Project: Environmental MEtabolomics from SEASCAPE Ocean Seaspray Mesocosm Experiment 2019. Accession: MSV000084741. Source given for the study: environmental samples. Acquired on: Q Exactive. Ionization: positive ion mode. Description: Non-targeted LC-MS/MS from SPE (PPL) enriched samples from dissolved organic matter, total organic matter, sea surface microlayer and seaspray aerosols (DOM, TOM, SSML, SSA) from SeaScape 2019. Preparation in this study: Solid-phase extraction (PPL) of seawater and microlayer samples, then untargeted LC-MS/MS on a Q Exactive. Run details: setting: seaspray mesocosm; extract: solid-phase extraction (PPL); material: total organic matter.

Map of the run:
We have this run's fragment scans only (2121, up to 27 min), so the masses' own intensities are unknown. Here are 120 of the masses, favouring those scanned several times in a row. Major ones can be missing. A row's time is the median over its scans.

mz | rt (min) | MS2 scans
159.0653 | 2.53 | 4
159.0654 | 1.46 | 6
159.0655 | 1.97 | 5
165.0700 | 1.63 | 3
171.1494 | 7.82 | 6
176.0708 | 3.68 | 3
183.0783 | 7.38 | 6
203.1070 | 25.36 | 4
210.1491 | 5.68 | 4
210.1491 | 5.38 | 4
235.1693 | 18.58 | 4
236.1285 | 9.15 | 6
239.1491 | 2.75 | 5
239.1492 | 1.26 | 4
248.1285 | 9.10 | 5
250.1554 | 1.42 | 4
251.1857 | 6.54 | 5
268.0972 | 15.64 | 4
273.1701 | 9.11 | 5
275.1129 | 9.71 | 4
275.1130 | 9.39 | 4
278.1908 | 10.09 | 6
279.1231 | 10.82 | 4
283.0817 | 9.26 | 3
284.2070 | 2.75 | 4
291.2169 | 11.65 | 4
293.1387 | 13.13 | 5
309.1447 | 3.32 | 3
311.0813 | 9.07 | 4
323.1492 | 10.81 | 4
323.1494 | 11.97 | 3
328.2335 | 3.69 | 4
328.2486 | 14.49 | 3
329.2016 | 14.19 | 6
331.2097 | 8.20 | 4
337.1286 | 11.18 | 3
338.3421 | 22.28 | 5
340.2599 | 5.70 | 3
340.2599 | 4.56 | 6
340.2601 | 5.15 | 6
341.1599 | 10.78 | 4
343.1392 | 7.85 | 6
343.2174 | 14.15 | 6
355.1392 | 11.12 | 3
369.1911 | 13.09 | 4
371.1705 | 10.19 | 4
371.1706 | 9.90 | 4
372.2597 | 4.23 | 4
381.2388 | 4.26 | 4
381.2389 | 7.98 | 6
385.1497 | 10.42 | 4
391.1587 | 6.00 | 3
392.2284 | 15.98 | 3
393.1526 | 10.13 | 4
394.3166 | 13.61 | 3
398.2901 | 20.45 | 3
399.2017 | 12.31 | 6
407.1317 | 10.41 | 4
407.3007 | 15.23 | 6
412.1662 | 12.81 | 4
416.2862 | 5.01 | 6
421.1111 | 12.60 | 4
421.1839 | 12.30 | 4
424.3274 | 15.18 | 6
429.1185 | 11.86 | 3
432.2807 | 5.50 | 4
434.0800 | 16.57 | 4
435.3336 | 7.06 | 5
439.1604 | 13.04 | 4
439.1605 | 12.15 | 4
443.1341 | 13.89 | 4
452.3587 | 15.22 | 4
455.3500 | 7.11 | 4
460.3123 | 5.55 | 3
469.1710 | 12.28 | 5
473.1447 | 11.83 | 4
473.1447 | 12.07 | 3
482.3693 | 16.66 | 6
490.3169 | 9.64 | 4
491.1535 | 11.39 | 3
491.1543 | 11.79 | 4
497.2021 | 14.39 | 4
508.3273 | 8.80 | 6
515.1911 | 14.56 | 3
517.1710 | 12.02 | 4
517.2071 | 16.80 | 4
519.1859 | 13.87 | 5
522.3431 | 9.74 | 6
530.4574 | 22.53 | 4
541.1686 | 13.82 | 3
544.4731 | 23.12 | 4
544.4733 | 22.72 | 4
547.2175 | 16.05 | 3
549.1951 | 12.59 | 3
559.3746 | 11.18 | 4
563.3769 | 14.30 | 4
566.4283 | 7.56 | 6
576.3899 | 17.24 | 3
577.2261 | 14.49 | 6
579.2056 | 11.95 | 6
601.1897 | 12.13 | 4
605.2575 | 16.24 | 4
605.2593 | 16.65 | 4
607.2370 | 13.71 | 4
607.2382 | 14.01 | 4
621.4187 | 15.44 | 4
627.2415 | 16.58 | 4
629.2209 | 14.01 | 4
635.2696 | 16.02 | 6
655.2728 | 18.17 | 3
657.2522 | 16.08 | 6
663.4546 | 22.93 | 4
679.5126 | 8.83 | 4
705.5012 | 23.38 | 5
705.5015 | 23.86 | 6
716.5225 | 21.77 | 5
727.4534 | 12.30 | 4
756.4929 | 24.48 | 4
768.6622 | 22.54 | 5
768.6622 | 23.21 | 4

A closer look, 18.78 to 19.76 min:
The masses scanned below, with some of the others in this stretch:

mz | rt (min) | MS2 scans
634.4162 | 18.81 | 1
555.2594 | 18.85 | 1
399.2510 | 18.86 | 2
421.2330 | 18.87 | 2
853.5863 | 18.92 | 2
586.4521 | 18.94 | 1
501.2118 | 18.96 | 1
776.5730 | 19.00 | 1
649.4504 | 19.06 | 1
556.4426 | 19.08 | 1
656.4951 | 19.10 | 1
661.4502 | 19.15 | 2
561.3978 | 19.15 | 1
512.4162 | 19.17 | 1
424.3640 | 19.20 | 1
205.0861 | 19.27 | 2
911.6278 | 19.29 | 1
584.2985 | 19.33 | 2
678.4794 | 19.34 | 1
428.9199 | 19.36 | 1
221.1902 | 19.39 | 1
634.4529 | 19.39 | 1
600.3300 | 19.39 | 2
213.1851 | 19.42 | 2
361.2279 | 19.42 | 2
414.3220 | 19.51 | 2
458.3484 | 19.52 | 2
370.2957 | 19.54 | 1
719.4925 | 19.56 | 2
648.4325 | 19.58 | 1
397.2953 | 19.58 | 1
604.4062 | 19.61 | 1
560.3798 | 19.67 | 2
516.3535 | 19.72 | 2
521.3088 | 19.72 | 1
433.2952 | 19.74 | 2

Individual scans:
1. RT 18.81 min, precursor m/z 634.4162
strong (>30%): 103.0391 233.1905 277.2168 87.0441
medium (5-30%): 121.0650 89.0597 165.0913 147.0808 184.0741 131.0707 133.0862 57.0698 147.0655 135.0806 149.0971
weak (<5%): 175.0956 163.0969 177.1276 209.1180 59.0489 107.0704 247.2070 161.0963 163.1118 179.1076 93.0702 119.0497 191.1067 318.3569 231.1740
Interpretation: Ion C32H60NO11+, likely [M+NH4]+ of C32H56O11; structure open. Confidence 0.98. Class: Benzene and substituted derivatives.
Chance of each structure for C32H56O11 [M+NH4]+: CC(C)(C)CC(C)(C)c1ccc(OCCOCCOCCOCCOCCOCCOCCOCCOCC(=O)O)cc1 (in silico) (9%); CCCCCCCCc1ccccc1OCCOCCOCCOCCOCCOCCOCCOCCOCC(=O)O (6%); CCCCCCCCc1ccc(OCCOCCOCCOCCOCCOCCOCCOCCOCC(=O)O)cc1 (3%); something else (82%)
Fragment ions: m/z 57.0698 C4H9+; m/z 87.0441 C4H7O2+; m/z 89.0597 C4H9O2+; m/z 103.0391 C4H7O3+; m/z 121.0650 C8H9O+; m/z 131.0707 C6H11O3+; m/z 133.0862 C6H13O3+; m/z 135.0806 C9H11O+; m/z 147.0655 C6H11O4+; m/z 147.0808 C10H11O+; m/z 149.0971 C10H13O+; m/z 165.0913 C10H13O2+; m/z 175.0956 C8H15O4+; m/z 233.1905 C16H25O+; m/z 277.2168 C18H29O2+

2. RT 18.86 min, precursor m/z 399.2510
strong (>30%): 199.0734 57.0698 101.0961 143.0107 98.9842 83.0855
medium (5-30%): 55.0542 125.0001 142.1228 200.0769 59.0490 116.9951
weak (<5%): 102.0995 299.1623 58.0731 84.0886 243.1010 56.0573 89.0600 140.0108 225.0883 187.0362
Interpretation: Neutral formula C18H39O7P ([M+H]+); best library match Tri(butoxyethyl)phosphate, SMILES CCCCOCCOP(=O)(OCCOCCCC)OCCOCCCC.
Fragment ions: m/z 55.0542 C4H7+; m/z 57.0698 C4H9+; m/z 59.0490 C3H7O+; m/z 83.0855 C6H11+; m/z 89.0600 C4H9O2+; m/z 98.9842 H4O4P+; m/z 101.0961 C6H13O+; m/z 125.0001 C2H6O4P+; m/z 143.0107 C2H8O5P+; m/z 199.0734 C6H16O5P+; m/z 225.0883 C8H18O5P+; m/z 299.1623 C12H28O6P+

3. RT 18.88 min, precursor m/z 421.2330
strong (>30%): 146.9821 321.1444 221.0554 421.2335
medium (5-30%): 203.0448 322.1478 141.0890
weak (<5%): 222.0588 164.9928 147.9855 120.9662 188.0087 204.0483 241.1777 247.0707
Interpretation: Comes out with scan 2, and together they fit one molecule, C18H39O7P, as [M+H]+ there and [M+Na]+ here. That would make the ion C18H39NaO7P+.
Chance of each structure for C18H39O7P [M+Na]+: Tri(butoxyethyl)phosphate, CCCCOCCOP(=O)(OCCOCCCC)OCCOCCCC (17%); something else (83%)
Fragment ions: m/z 141.0890 C6H14NaO2+; m/z 146.9821 C2H5NaO4P+; m/z 203.0448 C6H13NaO4P+; m/z 221.0554 C6H15NaO5P+; m/z 321.1444 C12H27NaO6P+; m/z 421.2335 C18H39NaO7P+ precursor

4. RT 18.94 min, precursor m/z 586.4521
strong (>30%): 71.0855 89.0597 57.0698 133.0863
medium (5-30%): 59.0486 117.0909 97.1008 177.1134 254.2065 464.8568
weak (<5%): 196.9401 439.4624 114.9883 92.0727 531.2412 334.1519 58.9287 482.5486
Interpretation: Tentatively CCCCCCCCCCCOCCOCCOCCOCCOCCOCCOCCOCCOCCO or a related isomer (C29H60O10, [M+NH4]+). Confidence 0.51.
Fragment ions: m/z 57.0698 C4H9+; m/z 59.0486 C3H7O+; m/z 71.0855 C5H11+; m/z 89.0597 C4H9O2+; m/z 97.1008 C7H13+; m/z 117.0909 C6H13O2+; m/z 133.0863 C6H13O3+

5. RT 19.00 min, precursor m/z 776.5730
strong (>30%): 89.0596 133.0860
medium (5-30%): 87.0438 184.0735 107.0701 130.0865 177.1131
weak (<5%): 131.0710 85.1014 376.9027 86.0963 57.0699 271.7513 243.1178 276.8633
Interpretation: Ion formula probably C38H82NO14+. Confidence 0.50. Class: Organooxygen compounds.
Chance of each structure for C38H78O14 [M+NH4]+: CCCCCCCCCCCCOCCOCCOCCOCCOCCOCCOCCOCCOCCOCCOCCOCCOCCO (42%); something else (58%)
Fragment ions: m/z 87.0438 C4H7O2+; m/z 89.0596 C4H9O2+; m/z 107.0701 C4H11O3+; m/z 133.0860 C6H13O3+; m/z 177.1131 C8H17O4+

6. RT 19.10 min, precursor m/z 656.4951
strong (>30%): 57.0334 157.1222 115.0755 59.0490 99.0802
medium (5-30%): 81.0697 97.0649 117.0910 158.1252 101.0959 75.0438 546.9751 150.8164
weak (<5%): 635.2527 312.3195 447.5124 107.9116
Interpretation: Ion C33H70NO11+, likely [M+NH4]+ of C33H66O11; structure open. Confidence 0.95.
Chance of each structure for C33H66O11 [M+NH4]+: C=CCOCC(C)OCC(C)OCC(C)OCC(C)OCC(C)OCC(C)OCC(C)OCC(C)OCC(C)OCC(C)O (in silico) (10%); C=CCOC(C)COC(C)COC(C)COC(C)COC(C)COC(C)COC(C)COC(C)COC(C)COC(C)CO (in silico) (8%); CCC(C)(C)C(=O)OCC(C)OCC(C)OCC(C)OCC(C)OCC(C)OCC(C)OCC(C)OCC(C)OCC(C)O (3%); C=CCOCCCOCCCOCCCOCCCOCCCOCCCOCCCOCCCOCCCOCC(C)O (3%); something else (76%)
Fragment ions: m/z 57.0334 C3H5O+; m/z 59.0490 C3H7O+; m/z 75.0438 C3H7O2+; m/z 81.0697 C6H9+; m/z 97.0649 C6H9O+; m/z 99.0802 C6H11O+; m/z 101.0959 C6H13O+; m/z 115.0755 C6H11O2+; m/z 117.0910 C6H13O2+; m/z 157.1222 C9H17O2+

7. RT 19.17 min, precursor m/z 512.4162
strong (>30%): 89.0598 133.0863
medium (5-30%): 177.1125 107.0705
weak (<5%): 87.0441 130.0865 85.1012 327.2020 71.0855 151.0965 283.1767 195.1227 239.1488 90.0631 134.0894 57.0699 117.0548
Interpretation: Ion C26H58NO8+, likely [M+NH4]+ of C26H54O8; structure open. Confidence 0.94. Class: Organooxygen compounds.
Chance of each structure for C26H54O8 [M+NH4]+: Dodecylheptaglycol, CCCCCCCCCCCCOCCOCCOCCOCCOCCOCCOCCO (32%); CCCCCCCCCCC(C)OCCOCCOCCOCCOCCOCCOCCO (in silico) (4%); something else (64%)
Fragment ions: m/z 89.0598 C4H9O2+; m/z 107.0705 C4H11O3+; m/z 133.0863 C6H13O3+; m/z 177.1125 C8H17O4+

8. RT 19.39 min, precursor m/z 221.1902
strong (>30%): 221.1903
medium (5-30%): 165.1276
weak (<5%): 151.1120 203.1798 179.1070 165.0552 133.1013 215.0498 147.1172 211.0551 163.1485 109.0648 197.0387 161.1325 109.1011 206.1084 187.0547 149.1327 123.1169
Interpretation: Ion C15H25O+, likely [M+H]+ of C15H24O; structure open. Confidence 0.91.
Fragment ions: m/z 109.0648 C7H9O+; m/z 109.1011 C8H13+; m/z 123.1169 C9H15+ loss of C6H10O; m/z 133.1013 C10H13+ loss of C5H12O; m/z 147.1172 C11H15+ loss of C4H10O; m/z 149.1327 C11H17+ loss of C4H8O; m/z 151.1120 C10H15O+ loss of C5H10; m/z 161.1325 C12H17+ loss of C3H8O; m/z 163.1485 C12H19+ loss of C3H6O; m/z 165.1276 C11H17O+ loss of C4H8; m/z 203.1798 C15H23+ loss of H2O; m/z 221.1903 C15H25O+ precursor

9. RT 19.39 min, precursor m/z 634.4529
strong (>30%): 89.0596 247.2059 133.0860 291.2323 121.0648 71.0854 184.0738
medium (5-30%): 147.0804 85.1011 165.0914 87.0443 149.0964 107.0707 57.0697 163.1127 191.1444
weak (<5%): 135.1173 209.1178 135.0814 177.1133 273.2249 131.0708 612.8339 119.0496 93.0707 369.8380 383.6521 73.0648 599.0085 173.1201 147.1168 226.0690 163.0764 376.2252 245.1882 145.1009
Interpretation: Formula C33H60O10, ion [M+NH4]+. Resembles Nonoxynol-9 (CCCCCCCCCc1ccc(OCCOCCOCCOCCOCCOCCOCCOCCOCCO)cc1) but not peak for peak; possibly an isomer.
Fragment ions: m/z 57.0697 C4H9+; m/z 71.0854 C5H11+; m/z 85.1011 C6H13+; m/z 87.0443 C4H7O2+; m/z 89.0596 C4H9O2+; m/z 93.0707 C7H9+; m/z 107.0707 C4H11O3+; m/z 119.0496 C8H7O+; m/z 121.0648 C8H9O+; m/z 131.0708 C6H11O3+; m/z 133.0860 C6H13O3+; m/z 135.0814 C9H11O+; m/z 147.0804 C10H11O+; m/z 149.0964 C10H13O+; m/z 163.1127 C11H15O+; m/z 165.0914 C10H13O2+; m/z 209.1178 C12H17O3+; m/z 247.2059 C17H27O+; m/z 291.2323 C19H31O2+

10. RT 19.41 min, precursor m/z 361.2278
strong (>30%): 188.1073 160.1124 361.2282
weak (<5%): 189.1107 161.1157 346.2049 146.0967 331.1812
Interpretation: Ion C24H29N2O+, likely [M+H]+ of C24H28N2O; structure open. Confidence 0.96.
Chance of each structure for C24H28N2O [M+H]+: CN1C(=CC2C(=O)C(C)(C)c3ccccc3N2C)C(C)(C)c2ccccc21 (26%); CN1C2=CC3(OC2C(C)(C)c2ccccc21)N(C)c1ccccc1C3(C)C (11%); CN(C)c1ccc(C=C2CCCC(=Cc3ccc(N(C)C)cc3)C2=O)cc1 (5%); something else (58%)
Fragment ions: m/z 160.1124 C11H14N+; m/z 188.1073 C12H14NO+; m/z 361.2282 C24H29N2O+ precursor

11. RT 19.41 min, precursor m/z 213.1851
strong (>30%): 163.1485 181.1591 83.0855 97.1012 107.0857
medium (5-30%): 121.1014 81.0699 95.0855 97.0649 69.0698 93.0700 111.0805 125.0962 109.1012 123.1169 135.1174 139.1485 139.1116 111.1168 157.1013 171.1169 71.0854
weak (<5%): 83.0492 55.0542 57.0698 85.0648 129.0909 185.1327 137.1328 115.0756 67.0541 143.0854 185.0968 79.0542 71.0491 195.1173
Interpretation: Level 3: related to the [M+H-H2O]+ ion of 3-hydroxylauric acid, CCCCCCCCCC(O)CC(=O)O, with +CH2 (+14.0157 Da). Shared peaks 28, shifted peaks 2. That gives C13H25O2+. Probably one more CH2 (methylated form or homolog); the site is not known.
Fragment ions: m/z 79.0542 C6H7+; m/z 81.0699 C6H9+; m/z 83.0492 C5H7O+; m/z 83.0855 C6H11+; m/z 85.0648 C5H9O+; m/z 93.0700 C7H9+; m/z 95.0855 C7H11+; m/z 97.0649 C6H9O+; m/z 97.1012 C7H13+; m/z 107.0857 C8H11+; m/z 109.1012 C8H13+; m/z 111.0805 C7H11O+; m/z 111.1168 C8H15+; m/z 115.0756 C6H11O2+ loss of C7H14; m/z 123.1169 C9H15+ loss of C4H10O2; m/z 125.0962 C8H13O+ loss of C5H12O; m/z 129.0909 C7H13O2+ loss of C6H12; m/z 135.1174 C10H15+; m/z 137.1328 C10H17+ loss of C3H8O2; m/z 139.1116 C9H15O+ loss of C4H10O; m/z 139.1485 C10H19+ loss of C3H6O2; m/z 163.1485 C12H19+; m/z 181.1591 C12H21O+ loss of CH4O

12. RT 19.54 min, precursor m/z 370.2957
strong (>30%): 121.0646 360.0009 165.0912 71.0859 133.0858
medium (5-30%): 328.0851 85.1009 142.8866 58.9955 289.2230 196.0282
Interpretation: Composition C21H40NO4+; not identified further. Confidence 0.94.
Chance of each structure for C21H36O4 [M+NH4]+: 2-[2-[2-(4-nonylphenoxy)ethoxy]ethoxy]ethanol, CCCCCCCCCc1ccc(OCCOCCOCCO)cc1 (17%); something else (83%)
Fragment ions: m/z 71.0859 C5H11+; m/z 85.1009 C6H13+; m/z 121.0646 C8H9O+; m/z 165.0912 C10H13O2+

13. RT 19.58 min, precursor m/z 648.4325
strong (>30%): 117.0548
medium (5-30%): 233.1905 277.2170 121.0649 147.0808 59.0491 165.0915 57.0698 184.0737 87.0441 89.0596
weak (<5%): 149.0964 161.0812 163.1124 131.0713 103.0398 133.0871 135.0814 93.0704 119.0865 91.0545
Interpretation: Ion C33H62NO11+, likely [M+NH4]+ of C33H58O11; structure open. Confidence 1.00.
Chance of each structure for C33H58O11 [M+NH4]+: COC(=O)COCCOCCOCCOCCOCCOCCOCCOCCOc1ccc(C(C)(C)CC(C)(C)C)cc1 (in silico) (19%); CCCCCCCCc1ccc(OCCOCCOCCOCCOCCOCCOCCOCCOCC(=O)OC)cc1 (4%); something else (77%)
Fragment ions: m/z 57.0698 C4H9+; m/z 59.0491 C3H7O+; m/z 87.0441 C4H7O2+; m/z 89.0596 C4H9O2+; m/z 117.0548 C5H9O3+; m/z 121.0649 C8H9O+; m/z 147.0808 C10H11O+; m/z 149.0964 C10H13O+; m/z 161.0812 C7H13O4+; m/z 165.0915 C10H13O2+; m/z 233.1905 C16H25O+; m/z 277.2170 C18H29O2+

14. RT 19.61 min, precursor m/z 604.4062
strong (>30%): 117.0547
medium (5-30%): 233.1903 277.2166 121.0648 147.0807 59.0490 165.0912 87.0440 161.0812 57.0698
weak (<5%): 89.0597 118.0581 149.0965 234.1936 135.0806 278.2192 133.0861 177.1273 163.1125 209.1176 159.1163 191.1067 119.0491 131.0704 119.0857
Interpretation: Ion C31H58NO10+, likely [M+NH4]+ of C31H54O10; structure open. Confidence 1.00. Class: Benzene and substituted derivatives.
Chance of each structure for C31H54O10 [M+NH4]+: COC(=O)COCCOCCOCCOCCOCCOCCOCCOc1ccc(C(C)(C)CC(C)(C)C)cc1 (in silico) (17%); CCCCCCCCc1ccc(OCCOCCOCCOCCOCCOCCOCCOCC(=O)OC)cc1 (10%); something else (73%)
Fragment ions: m/z 57.0698 C4H9+; m/z 59.0490 C3H7O+; m/z 87.0440 C4H7O2+; m/z 117.0547 C5H9O3+; m/z 121.0648 C8H9O+; m/z 147.0807 C10H11O+; m/z 161.0812 C7H13O4+; m/z 165.0912 C10H13O2+; m/z 233.1903 C16H25O+; m/z 277.2166 C18H29O2+

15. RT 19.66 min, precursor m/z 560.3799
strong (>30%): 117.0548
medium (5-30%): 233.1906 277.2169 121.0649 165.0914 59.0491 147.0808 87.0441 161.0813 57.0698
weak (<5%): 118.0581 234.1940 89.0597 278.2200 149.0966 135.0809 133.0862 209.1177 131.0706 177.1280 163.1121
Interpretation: Ion C29H54NO9+, likely [M+NH4]+ of C29H50O9; structure open. Confidence 0.98.
Chance of each structure for C29H50O9 [M+NH4]+: COC(=O)COCCOCCOCCOCCOCCOCCOc1ccc(C(C)(C)CC(C)(C)C)cc1 (in silico) (22%); CCCCCCCCc1ccc(OCCOCCOCCOCCOCCOCCOCC(=O)OC)cc1 (4%); something else (74%)
Fragment ions: m/z 57.0698 C4H9+; m/z 59.0491 C3H7O+; m/z 87.0441 C4H7O2+; m/z 117.0548 C5H9O3+; m/z 121.0649 C8H9O+; m/z 147.0808 C10H11O+; m/z 161.0813 C7H13O4+; m/z 165.0914 C10H13O2+; m/z 233.1906 C16H25O+; m/z 277.2169 C18H29O2+

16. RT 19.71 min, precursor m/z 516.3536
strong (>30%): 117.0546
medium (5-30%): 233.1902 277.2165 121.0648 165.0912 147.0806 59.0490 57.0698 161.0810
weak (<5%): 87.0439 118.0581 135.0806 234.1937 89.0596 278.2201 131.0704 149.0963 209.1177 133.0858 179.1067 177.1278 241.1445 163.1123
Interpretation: Ion C27H50NO8+, likely [M+NH4]+ of C27H46O8; structure open. Confidence 0.98. Class: Benzene and substituted derivatives.
Chance of each structure for C27H46O8 [M+NH4]+: COC(=O)COCCOCCOCCOCCOCCOc1ccc(C(C)(C)CC(C)(C)C)cc1 (in silico) (23%); something else (77%)
Fragment ions: m/z 57.0698 C4H9+; m/z 59.0490 C3H7O+; m/z 87.0439 C4H7O2+; m/z 117.0546 C5H9O3+; m/z 121.0648 C8H9O+; m/z 147.0806 C10H11O+; m/z 161.0810 C7H13O4+; m/z 165.0912 C10H13O2+; m/z 233.1902 C16H25O+; m/z 277.2165 C18H29O2+

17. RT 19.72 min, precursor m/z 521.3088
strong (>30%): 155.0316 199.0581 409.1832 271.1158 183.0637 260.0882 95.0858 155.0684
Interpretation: Elutes with scan 16, and the two masses fit one molecule, C27H46O8, as [M+NH4]+ there and [M+Na]+ here. So this ion is probably C27H46NaO8+.
Fragment ions: m/z 95.0858 C7H11+; m/z 155.0316 C5H8NaO4+; m/z 155.0684 C6H12NaO3+; m/z 183.0637 C7H12NaO4+; m/z 199.0581 C7H12NaO5+; m/z 271.1158 C11H20NaO6+; m/z 409.1832 C19H30NaO8+

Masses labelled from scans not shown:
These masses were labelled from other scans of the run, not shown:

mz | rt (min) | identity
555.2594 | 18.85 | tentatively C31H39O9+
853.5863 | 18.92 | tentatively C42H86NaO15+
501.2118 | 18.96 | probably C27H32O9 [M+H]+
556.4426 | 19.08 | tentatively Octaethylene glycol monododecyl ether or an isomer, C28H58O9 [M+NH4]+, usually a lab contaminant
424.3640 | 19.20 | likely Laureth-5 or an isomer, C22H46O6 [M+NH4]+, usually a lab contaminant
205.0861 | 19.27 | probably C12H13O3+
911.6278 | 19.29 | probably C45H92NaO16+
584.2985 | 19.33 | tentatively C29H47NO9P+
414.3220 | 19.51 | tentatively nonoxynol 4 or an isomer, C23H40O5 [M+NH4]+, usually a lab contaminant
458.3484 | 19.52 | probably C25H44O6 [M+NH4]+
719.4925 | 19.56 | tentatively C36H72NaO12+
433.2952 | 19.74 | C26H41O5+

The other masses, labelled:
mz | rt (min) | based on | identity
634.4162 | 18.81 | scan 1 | probably C32H56O11 [M+NH4]+
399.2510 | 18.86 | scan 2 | putatively Tri(butoxyethyl)phosphate, C18H39O7P [M+H]+, usually a lab contaminant
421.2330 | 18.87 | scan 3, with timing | probably [M+Na]+ of the molecule that gives 399.2510 (putatively Tri(butoxyethyl)phosphate), usually a lab contaminant
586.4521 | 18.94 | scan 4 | tentatively CCCCCCCCCCCOCCOCCOCCOCCOCCOCCOCCOCCOCCO or an isomer, C29H60O10 [M+NH4]+, usually a lab contaminant
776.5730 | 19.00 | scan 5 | tentatively C38H82NO14+
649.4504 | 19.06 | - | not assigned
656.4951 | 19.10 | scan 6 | probably C33H66O11 [M+NH4]+
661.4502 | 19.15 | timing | probably [M+Na]+ of the molecule that gives 656.4951 (C33H66O11)
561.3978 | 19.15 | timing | probably [M+Na]+ of the molecule that gives 556.4426 (tentatively Octaethylene glycol monododecyl ether or an isomer), usually a lab contaminant
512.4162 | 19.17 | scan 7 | probably C26H54O8 [M+NH4]+
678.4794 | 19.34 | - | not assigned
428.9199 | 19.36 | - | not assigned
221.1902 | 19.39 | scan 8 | probably C15H24O [M+H]+
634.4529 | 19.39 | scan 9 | tentatively Nonoxynol-9 or an isomer, C33H60O10 [M+NH4]+, usually a lab contaminant
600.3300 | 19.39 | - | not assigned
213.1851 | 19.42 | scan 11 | C13H25O2+
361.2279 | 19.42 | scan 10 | probably C24H28N2O [M+H]+
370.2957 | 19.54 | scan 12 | C21H40NO4+
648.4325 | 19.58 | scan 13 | probably C33H58O11 [M+NH4]+, in a PEG-type series, so probably a contaminant
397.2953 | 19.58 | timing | probably [M+H]+ of the molecule that gives 414.3220 (tentatively nonoxynol 4 or an isomer), usually a lab contaminant
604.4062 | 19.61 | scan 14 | probably C31H54O10 [M+NH4]+, in a PEG-type series, so probably a contaminant
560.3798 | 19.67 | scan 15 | probably C29H50O9 [M+NH4]+, in a PEG-type series, so probably a contaminant
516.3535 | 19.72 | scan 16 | probably C27H46O8 [M+NH4]+, in a PEG-type series, so probably a contaminant
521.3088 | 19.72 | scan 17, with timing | probably [M+Na]+ of the molecule that gives 516.3535 (C27H46O8), in a PEG-type series, so probably a contaminant

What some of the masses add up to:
- At 18.86 min, 2 masses probably come from one molecule, putatively Tri(butoxyethyl)phosphate (C18H39O7P), usually a lab contaminant: 399.2510 [M+H]+ and 421.2330 [M+Na]+.
- At 19.08 min, 2 masses probably come from one molecule, tentatively Octaethylene glycol monododecyl ether or an isomer (C28H58O9), usually a lab contaminant: 556.4426 [M+NH4]+ and 561.3978 [M+Na]+.
- At 19.10 min, 2 masses probably come from one molecule, C33H66O11: 656.4951 [M+NH4]+ and 661.4502 [M+Na]+.
- At 19.51 min, 2 masses probably come from one molecule, tentatively nonoxynol 4 or an isomer (C23H40O5), usually a lab contaminant: 414.3220 [M+NH4]+ and 397.2953 [M+H]+.
- At 19.72 min, 2 masses probably come from one molecule, C27H46O8, in a PEG-type series, so probably a contaminant: 516.3535 [M+NH4]+ and 521.3088 [M+Na]+.